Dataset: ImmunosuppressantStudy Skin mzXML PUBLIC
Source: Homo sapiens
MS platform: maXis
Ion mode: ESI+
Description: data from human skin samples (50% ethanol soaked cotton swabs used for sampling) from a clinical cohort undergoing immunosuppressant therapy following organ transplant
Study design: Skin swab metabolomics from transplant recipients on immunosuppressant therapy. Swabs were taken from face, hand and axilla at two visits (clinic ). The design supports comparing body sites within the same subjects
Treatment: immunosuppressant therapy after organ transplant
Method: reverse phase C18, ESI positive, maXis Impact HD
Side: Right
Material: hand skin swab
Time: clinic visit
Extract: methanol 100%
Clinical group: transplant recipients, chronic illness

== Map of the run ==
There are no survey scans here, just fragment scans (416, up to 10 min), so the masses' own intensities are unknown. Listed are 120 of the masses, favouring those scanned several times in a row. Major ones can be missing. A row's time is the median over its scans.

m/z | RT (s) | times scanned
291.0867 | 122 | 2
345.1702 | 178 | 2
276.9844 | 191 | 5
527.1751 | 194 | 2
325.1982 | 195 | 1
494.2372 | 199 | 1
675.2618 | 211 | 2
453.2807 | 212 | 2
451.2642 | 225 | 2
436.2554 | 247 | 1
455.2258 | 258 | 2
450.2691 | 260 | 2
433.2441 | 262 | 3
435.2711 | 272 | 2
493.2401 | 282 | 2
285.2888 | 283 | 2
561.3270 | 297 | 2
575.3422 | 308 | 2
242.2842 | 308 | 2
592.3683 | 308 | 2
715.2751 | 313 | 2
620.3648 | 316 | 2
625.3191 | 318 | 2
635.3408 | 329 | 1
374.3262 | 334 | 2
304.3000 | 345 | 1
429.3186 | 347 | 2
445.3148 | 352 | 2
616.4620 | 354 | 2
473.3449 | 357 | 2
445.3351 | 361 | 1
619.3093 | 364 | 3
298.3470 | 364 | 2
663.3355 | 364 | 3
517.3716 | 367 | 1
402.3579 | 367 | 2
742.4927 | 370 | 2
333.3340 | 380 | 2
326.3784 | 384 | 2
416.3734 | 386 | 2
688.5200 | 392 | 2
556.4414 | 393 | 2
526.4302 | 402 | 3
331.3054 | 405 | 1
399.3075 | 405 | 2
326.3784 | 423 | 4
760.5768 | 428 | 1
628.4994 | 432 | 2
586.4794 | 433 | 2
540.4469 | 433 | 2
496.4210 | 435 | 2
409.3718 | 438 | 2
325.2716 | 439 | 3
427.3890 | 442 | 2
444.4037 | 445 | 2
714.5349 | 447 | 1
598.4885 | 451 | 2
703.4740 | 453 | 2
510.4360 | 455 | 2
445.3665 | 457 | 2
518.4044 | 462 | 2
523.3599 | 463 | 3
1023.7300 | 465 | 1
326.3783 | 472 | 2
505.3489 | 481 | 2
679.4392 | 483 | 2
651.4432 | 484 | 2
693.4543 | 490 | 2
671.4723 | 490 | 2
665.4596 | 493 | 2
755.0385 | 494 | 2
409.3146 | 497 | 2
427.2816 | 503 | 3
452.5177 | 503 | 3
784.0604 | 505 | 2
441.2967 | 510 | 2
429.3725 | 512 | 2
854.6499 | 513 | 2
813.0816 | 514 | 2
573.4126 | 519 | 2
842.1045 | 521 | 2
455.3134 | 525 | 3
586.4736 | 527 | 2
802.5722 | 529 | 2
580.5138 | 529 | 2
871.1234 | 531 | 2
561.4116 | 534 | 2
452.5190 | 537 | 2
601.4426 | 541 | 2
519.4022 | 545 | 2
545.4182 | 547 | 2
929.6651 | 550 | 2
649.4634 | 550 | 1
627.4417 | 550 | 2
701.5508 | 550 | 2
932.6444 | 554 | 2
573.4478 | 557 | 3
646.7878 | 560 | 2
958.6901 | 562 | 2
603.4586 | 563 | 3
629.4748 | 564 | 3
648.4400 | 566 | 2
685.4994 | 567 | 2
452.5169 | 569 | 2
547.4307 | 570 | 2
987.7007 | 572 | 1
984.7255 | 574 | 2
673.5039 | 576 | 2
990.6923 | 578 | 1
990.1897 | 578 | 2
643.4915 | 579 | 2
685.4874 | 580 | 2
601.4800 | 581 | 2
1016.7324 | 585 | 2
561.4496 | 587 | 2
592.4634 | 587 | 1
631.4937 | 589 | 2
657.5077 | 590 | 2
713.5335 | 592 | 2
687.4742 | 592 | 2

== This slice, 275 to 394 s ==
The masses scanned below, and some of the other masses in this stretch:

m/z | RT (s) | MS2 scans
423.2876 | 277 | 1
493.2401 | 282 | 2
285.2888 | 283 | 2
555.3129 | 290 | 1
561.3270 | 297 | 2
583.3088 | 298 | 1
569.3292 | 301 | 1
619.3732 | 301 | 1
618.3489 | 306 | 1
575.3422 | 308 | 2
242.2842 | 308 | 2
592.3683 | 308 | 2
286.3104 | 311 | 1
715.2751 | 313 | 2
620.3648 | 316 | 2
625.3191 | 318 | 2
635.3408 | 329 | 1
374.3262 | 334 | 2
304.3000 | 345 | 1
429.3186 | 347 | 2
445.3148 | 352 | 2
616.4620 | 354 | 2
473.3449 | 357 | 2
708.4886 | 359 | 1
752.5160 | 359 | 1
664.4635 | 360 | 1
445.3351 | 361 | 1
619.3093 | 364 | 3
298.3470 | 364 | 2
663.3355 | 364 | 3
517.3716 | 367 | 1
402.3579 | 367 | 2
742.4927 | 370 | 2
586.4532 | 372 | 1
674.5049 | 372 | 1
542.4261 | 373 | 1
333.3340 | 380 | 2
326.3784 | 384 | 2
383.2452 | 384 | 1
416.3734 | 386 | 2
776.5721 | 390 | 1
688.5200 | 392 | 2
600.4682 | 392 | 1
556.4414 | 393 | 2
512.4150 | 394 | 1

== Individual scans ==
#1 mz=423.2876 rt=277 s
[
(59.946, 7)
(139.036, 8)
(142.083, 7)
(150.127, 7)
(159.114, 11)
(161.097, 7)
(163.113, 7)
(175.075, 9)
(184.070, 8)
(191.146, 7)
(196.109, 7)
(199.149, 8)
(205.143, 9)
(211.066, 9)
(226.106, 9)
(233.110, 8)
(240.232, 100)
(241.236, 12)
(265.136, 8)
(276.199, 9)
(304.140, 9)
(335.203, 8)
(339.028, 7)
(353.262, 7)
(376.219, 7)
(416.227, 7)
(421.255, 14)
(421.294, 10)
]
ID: Likely CCCCCCCCCCCC(=O)NCCC[N+](C)(C)CC(O)CS(=O)(=O)[O-] or a close isomer (C20H42N2O5S, [M+H]+).
Annotated peaks:
  150.127 = C10H16N+
  175.075 = C11H11O2+
  191.146 = C10H23OS+
  199.149 = C15H19+
  205.143 = C10H21O4+
  226.106 = C11H16NO4+
  240.232 = C15H30NO+
  276.199 = C14H30NO2S+

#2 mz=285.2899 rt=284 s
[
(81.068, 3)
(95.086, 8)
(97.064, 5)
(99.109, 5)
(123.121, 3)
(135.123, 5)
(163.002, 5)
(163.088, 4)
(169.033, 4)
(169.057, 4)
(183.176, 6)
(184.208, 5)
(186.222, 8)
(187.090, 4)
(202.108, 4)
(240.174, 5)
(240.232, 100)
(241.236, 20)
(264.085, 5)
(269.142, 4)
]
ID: C17H37N2O+; most likely C17H36N2O as [M+H]+. No structure assigned.
Candidates for C17H36N2O [M+H]+, with the chance of each:
  N-[3-(Dimethylamino)propyl]dodecanamide, CCCCCCCCCCCC(=O)NCCCN(C)C (9%)
  N-[2-(dimethylamino)ethyl]tridecanamide, CCCCCCCCCCCCC(=O)NCCN(C)C (4%)
  none of these (87%)
Annotated peaks:
  95.086 = C7H11+
  97.064 = C6H9O+
  183.176 = C12H23O+
  186.222 = C12H28N+
  240.232 = C15H30NO+

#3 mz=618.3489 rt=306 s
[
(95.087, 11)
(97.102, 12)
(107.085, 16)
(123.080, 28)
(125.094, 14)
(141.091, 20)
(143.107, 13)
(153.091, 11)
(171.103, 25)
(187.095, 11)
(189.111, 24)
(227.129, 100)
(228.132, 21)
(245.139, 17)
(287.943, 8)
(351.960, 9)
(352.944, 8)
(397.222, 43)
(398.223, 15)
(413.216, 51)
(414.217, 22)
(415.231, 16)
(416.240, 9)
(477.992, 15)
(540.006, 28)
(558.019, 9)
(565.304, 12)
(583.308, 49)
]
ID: C30H52NO12+; most likely C30H48O12 as [M+NH4]+. No structure assigned.
Annotated peaks:
  97.102 = C7H13+
  107.085 = C8H11+
  123.080 = C8H11O+
  141.091 = C8H13O2+
  143.107 = C8H15O2+
  153.091 = C9H13O2+
  189.111 = C9H17O4+
  227.129 = C12H19O4+
  245.139 = C12H21O5+
  397.222 = C21H33O7+
  413.216 = C21H33O8+
  415.231 = C21H35O8+
  565.304 = C30H45O10+

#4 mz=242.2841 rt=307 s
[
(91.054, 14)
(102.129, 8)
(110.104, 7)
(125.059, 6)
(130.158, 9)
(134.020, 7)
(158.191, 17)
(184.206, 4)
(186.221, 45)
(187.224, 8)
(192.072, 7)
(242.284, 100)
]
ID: The ion is C16H36N+. Class: Organonitrogen compounds.
Annotated peaks:
  102.129 = C6H16N+
  158.191 = C10H24N+
  184.206 = C12H26N+
  186.221 = C12H28N+
  242.284 = C16H36N+ precursor

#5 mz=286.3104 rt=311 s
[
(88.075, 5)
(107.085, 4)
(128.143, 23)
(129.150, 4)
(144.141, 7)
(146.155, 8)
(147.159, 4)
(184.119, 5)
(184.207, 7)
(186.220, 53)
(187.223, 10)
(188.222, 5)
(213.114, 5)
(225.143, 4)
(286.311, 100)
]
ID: The ion is C18H40NO+.
Candidates for C18H40NO [M]+, with the chance of each:
  decyl-(6-hydroxyhexyl)-dimethylazanium, CCCCCCCCCC[N+](C)(C)CCCCCCO (13%)
  none of these (87%)
Annotated peaks:
  88.075 = C4H10NO+
  128.143 = C8H18N+
  146.155 = C8H20NO+
  184.207 = C12H26N+
  186.220 = C12H28N+
  286.311 = C18H40NO+ precursor

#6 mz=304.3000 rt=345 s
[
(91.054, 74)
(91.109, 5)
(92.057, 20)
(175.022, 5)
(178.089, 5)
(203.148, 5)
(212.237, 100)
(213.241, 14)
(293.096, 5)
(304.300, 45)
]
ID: Benzododecinium, CCCCCCCCCCCC[N+](C)(C)Cc1ccccc1 or a close isomer (C21H38N, [M]+). Class: Benzene and substituted derivatives.
Annotated peaks:
  91.054 = C7H7+
  212.237 = C14H30N+
  304.300 = C21H38N+ precursor

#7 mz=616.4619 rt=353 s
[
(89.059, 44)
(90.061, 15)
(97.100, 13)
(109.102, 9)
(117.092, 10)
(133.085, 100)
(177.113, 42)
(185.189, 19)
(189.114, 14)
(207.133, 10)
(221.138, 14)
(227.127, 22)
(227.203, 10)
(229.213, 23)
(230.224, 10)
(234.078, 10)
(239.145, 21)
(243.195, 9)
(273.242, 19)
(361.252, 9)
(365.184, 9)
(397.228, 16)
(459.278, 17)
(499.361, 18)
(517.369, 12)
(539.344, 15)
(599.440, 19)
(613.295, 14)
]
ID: C30H66NO11+; most likely C30H62O11 as [M+NH4]+. No structure assigned.
Candidates for C30H62O11 [M+NH4]+, with the chance of each:
  CCCCCCCCCCOCCOCCOCCOCCOCCOCCOCCOCCOCCOCCO (43%)
  CCCCCCCCCCC(O)COCCOCCOCCOCCOCCOCCOCCOCCOCCO (6%)
  none of these (51%)
Annotated peaks:
  89.059 = C4H9O2+
  97.100 = C7H13+
  109.102 = C8H13+
  117.092 = C6H13O2+
  133.085 = C6H13O3+
  177.113 = C8H17O4+
  185.189 = C12H25O+
  189.114 = C12H15NO+•
  221.138 = C10H21O5+
  227.127 = C12H19O4+
  243.195 = C14H27O3+
  273.242 = C16H33O3+
  459.278 = C20H43O11+
  499.361 = C28H51O7+
  599.440 = C30H63O11+

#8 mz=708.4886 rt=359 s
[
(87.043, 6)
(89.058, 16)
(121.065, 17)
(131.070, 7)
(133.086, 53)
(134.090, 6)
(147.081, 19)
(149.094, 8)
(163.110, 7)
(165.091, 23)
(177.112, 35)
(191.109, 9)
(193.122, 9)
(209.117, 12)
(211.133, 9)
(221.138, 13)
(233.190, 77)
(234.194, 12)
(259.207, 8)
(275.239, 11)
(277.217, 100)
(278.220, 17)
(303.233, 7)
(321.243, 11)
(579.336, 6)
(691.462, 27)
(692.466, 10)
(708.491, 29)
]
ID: C36H70NO12+; most likely C36H66O12 as [M+NH4]+. No structure assigned.
Candidates for C36H66O12 [M+NH4]+, with the chance of each:
  Octoxynol-11, CC(C)(C)CC(C)(C)c1ccc(OCCOCCOCCOCCOCCOCCOCCOCCOCCOCCOCCO)cc1 (44%)
  CCCCCCCCc1ccc(OCCOCCOCCOCCOCCOCCOCCOCCOCCOCCOCCO)cc1 (20%)
  none of these (36%)
Annotated peaks:
  87.043 = C4H7O2+
  121.065 = C8H9O+
  131.070 = C6H11O3+
  133.086 = C6H13O3+
  147.081 = C10H11O+
  165.091 = C10H13O2+
  177.112 = C8H17O4+
  193.122 = C12H17O2+
  209.117 = C12H17O3+
  211.133 = C12H19O3+
  221.138 = C10H21O5+
  233.190 = C16H25O+
  259.207 = C18H27O+
  275.239 = C19H31O+
  277.217 = C18H29O2+
  303.233 = C20H31O2+
  321.243 = C20H33O3+
  579.336 = C28H51O12+
  691.462 = C36H67O12+
  708.491 = C36H70NO12+ precursor

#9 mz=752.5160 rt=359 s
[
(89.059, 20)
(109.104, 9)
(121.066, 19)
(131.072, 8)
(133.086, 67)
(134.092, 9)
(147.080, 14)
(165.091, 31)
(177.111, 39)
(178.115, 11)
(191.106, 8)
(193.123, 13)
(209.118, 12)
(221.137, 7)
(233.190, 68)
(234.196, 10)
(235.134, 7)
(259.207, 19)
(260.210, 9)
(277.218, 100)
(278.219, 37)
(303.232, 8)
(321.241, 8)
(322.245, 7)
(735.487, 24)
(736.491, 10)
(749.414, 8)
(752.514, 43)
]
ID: C38H74NO13+; most likely C38H70O13 as [M+NH4]+. No structure assigned.
Candidates for C38H70O13 [M+NH4]+, with the chance of each:
  CC(C)(C)CC(C)(C)c1ccc(OCCOCCOCCOCCOCCOCCOCCOCCOCCOCCOCCOCCO)cc1 (48%)
  CCCCCCCCc1ccc(OCCOCCOCCOCCOCCOCCOCCOCCOCCOCCOCCOCCO)cc1 (12%)
  none of these (40%)
Annotated peaks:
  89.059 = C4H9O2+
  121.066 = C8H9O+
  133.086 = C6H13O3+
  147.080 = C10H11O+
  165.091 = C10H13O2+
  177.111 = C8H17O4+
  191.106 = C12H15O2+
  193.123 = C12H17O2+
  209.118 = C12H17O3+
  221.137 = C10H21O5+
  233.190 = C16H25O+
  235.134 = C14H19O3+
  259.207 = C18H27O+
  277.218 = C18H29O2+
  303.232 = C20H31O2+
  321.241 = C20H33O3+
  735.487 = C38H71O13+
  752.514 = C38H74NO13+ precursor

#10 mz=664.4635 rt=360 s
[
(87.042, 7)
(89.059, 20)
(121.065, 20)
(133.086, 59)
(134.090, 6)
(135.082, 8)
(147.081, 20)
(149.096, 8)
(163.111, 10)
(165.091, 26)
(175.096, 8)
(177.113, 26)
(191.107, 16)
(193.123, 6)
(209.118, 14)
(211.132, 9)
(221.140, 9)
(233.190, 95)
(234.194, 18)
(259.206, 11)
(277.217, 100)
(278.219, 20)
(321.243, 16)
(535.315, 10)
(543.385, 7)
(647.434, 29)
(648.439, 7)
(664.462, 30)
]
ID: C34H66NO11+; most likely C34H62O11 as [M+NH4]+. No structure assigned.
Candidates for C34H62O11 [M+NH4]+, with the chance of each:
  Oxtoxynol-10, CC(C)(C)CC(C)(C)c1ccc(OCCOCCOCCOCCOCCOCCOCCOCCOCCOCCO)cc1 (47%)
  CCCCCCCCc1ccc(OCCOCCOCCOCCOCCOCCOCCOCCOCCOCCO)cc1 (9%)
  CCCCCC(C)(C)c1ccc(OCCOCCOCCOCCOCCOCCOCCOCCOCCOCCO)cc1 (3%)
  none of these (41%)
Annotated peaks:
  89.059 = C4H9O2+
  121.065 = C8H9O+
  133.086 = C6H13O3+
  147.081 = C10H11O+
  149.096 = C10H13O+
  163.111 = C11H15O+
  165.091 = C10H13O2+
  175.096 = C8H15O4+
  177.113 = C8H17O4+
  191.107 = C12H15O2+
  193.123 = C12H17O2+
  209.118 = C12H17O3+
  211.132 = C12H19O3+
  221.140 = C10H21O5+
  233.190 = C16H25O+
  259.206 = C18H27O+
  277.217 = C18H29O2+
  321.243 = C20H33O3+
  647.434 = C34H63O11+
  664.462 = C34H66NO11+ precursor

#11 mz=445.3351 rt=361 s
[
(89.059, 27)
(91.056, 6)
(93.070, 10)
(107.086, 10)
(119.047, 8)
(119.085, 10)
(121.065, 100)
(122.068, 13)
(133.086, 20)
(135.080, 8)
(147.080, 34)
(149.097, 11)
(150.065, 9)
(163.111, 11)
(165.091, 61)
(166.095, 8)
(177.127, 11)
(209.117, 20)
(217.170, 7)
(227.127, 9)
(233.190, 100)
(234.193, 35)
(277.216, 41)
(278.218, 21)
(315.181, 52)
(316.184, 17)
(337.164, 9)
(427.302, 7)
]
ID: Small ions: 149.097 C10H13O+, 133.086 C6H13O3+, 107.086 C8H11+, 93.070 C7H9+, 89.059 C4H9O2+. No confident formula. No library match.

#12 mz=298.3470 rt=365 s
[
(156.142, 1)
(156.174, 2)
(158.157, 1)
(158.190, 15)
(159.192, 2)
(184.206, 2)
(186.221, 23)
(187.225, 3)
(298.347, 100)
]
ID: The ion is C20H44N+. Class: Organonitrogen compounds.
Annotated peaks:
  156.174 = C10H22N+
  158.190 = C10H24N+
  184.206 = C12H26N+
  186.221 = C12H28N+
  298.347 = C20H44N+ precursor

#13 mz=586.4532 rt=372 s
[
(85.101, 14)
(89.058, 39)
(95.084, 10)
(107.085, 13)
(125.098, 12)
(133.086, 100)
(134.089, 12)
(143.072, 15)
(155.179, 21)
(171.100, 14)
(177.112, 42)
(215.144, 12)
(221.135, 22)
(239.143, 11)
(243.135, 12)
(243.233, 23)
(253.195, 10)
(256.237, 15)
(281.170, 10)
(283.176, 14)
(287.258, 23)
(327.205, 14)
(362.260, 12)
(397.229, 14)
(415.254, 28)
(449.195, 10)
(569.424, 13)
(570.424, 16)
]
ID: C29H64NO10+; most likely C29H60O10 as [M+NH4]+. No structure assigned. Class: Organooxygen compounds.
Candidates for C29H60O10 [M+NH4]+, with the chance of each:
  CCCCCCCCCCCOCCOCCOCCOCCOCCOCCOCCOCCOCCO (42%)
  CCC(C)CCCCCCCOCCOCCOCCOCCOCCOCCOCCOCCOCCO (in silico) (3%)
  none of these (55%)
Annotated peaks:
  85.101 = C6H13+
  107.085 = C8H11+
  133.086 = C6H13O3+
  155.179 = C11H23+
  177.112 = C8H17O4+
  215.144 = C15H19O+
  239.143 = C17H19O+
  243.233 = C15H31O2+
  253.195 = C19H25+
  283.176 = C12H27O7+
  287.258 = C17H35O3+
  415.254 = C18H39O10+
  569.424 = C29H61O10+
  570.424 = C28H60NO10+

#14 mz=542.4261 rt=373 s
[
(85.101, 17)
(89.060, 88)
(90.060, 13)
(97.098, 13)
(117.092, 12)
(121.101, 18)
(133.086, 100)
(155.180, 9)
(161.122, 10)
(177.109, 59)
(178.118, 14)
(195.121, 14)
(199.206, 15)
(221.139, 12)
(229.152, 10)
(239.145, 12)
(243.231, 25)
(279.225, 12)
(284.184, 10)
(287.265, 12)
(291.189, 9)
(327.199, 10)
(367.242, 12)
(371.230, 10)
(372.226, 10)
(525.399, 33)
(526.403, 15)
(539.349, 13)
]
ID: C27H60NO9+; most likely C27H56O9 as [M+NH4]+. No structure assigned. Class: Organooxygen compounds.
Candidates for C27H56O9 [M+NH4]+, with the chance of each:
  CCCCCCCCCCCOCCOCCOCCOCCOCCOCCOCCOCCO (44%)
  CCCCCCCCCCCCOCOCCOCCOCCOCCOCCOCCOCCO (9%)
  CCCCCCOCCOCCOCCOCCOCCOCCOCCOCCOCCCCC (3%)
  none of these (44%)
Annotated peaks:
  85.101 = C6H13+
  89.060 = C4H9O2+
  121.101 = C9H13+
  133.086 = C6H13O3+
  155.180 = C11H23+
  199.206 = C13H27O+
  221.139 = C10H21O5+
  243.231 = C15H31O2+
  284.184 = C15H26NO4+
  525.399 = C27H57O9+

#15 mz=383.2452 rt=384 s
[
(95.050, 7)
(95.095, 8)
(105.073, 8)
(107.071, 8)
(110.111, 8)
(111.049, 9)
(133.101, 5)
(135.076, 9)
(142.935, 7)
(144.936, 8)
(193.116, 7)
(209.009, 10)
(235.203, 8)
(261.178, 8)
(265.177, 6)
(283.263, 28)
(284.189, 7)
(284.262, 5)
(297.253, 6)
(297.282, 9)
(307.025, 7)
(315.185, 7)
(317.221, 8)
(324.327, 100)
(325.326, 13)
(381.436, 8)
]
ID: Small ions: 133.101 C10H13+, 107.071 C4H11O3+, 95.050 C6H7O+. No confident formula. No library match.

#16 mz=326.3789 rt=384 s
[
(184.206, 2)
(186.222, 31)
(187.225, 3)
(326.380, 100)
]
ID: Didecyl-dimethylammonium, CCCCCCCCCC[N+](C)(C)CCCCCCCCCC or a close isomer (C22H48N, [M]+). Class: Organonitrogen compounds.
Annotated peaks:
  184.206 = C12H26N+
  186.222 = C12H28N+
  326.380 = C22H48N+ precursor

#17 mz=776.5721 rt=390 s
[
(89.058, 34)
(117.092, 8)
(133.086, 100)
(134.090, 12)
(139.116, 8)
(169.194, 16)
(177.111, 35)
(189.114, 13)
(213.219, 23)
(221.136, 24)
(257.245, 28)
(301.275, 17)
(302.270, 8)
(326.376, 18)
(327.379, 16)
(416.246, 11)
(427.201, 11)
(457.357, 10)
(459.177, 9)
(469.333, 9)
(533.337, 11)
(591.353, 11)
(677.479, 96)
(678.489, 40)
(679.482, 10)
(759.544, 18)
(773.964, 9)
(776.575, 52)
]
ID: Ion formula probably C38H82NO14+. This scan alone may not settle the call.

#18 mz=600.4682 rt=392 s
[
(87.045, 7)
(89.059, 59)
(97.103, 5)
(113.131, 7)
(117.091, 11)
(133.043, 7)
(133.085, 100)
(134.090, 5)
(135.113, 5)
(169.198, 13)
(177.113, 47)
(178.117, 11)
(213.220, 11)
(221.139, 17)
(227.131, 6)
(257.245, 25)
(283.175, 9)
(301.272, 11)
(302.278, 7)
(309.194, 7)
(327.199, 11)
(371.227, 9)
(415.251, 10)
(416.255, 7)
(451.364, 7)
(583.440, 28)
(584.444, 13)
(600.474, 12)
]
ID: Formula C30H62O10, ion [M+NH4]+. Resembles Polidocanol (CCCCCCCCCCCCOCCOCCOCCOCCOCCOCCOCCOCCOCCO) but not peak for peak; possibly an isomer. Chain isomers are possible. Class: Organooxygen compounds.
Annotated peaks:
  87.045 = C4H7O2+
  89.059 = C4H9O2+
  117.091 = C6H13O2+
  133.085 = C6H13O3+
  177.113 = C8H17O4+
  221.139 = C10H21O5+
  283.175 = C12H27O7+
  301.272 = C18H37O3+
  371.227 = C16H35O9+
  583.440 = C30H63O10+
  600.474 = C30H66NO10+ precursor

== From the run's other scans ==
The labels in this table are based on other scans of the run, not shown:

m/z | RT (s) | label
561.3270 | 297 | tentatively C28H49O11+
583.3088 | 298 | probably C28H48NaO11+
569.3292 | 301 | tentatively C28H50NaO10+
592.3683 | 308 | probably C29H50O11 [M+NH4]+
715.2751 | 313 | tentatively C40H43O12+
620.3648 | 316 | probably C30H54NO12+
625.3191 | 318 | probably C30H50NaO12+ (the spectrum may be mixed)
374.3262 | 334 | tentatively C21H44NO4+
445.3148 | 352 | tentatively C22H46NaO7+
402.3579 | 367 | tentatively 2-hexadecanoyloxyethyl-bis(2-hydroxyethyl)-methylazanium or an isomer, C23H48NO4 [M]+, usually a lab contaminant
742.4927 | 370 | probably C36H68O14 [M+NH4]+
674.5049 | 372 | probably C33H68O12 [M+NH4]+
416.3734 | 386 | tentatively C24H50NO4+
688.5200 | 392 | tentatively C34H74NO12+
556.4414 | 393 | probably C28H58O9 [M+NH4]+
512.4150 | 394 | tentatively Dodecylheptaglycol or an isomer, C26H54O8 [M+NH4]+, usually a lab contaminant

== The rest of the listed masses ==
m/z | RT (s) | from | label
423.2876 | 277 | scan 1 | likely CCCCCCCCCCCC(=O)NCCC[N+](C)(C)CC(O)CS(=O)(=O)[O-] or an isomer, C20H42N2O5S [M+H]+, usually a lab contaminant
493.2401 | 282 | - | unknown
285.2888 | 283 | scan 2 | probably C17H36N2O [M+H]+
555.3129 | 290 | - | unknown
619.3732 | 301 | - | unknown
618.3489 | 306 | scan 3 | probably C30H48O12 [M+NH4]+
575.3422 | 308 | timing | probably [M+H]+ of the molecule that gives 592.3683 (C29H50O11)
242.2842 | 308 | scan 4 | C16H36N+
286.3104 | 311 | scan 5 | C18H40NO+
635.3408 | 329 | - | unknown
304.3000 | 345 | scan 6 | Benzododecinium or an isomer, C21H38N [M]+, usually a lab contaminant
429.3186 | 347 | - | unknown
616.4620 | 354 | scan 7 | probably C30H62O11 [M+NH4]+
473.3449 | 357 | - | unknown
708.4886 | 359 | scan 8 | probably C36H66O12 [M+NH4]+
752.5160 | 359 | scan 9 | probably C38H70O13 [M+NH4]+
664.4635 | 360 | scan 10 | probably C34H62O11 [M+NH4]+
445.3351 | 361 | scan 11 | unknown
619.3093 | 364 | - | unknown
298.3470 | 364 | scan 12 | C20H44N+
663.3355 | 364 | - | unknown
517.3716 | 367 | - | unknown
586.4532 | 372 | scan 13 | probably C29H60O10 [M+NH4]+
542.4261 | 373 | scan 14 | probably C27H56O9 [M+NH4]+
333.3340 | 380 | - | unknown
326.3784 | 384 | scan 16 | Didecyl-dimethylammonium or an isomer, C22H48N [M]+, usually a lab contaminant
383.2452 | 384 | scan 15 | unknown
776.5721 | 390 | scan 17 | tentatively C38H82NO14+
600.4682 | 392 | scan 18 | tentatively Polidocanol or an isomer, C30H62O10 [M+NH4]+, usually a lab contaminant

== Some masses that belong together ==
- At 308 s, 2 masses probably come from one molecule, C29H50O11: 592.3683 [M+NH4]+ and 575.3422 [M+H]+.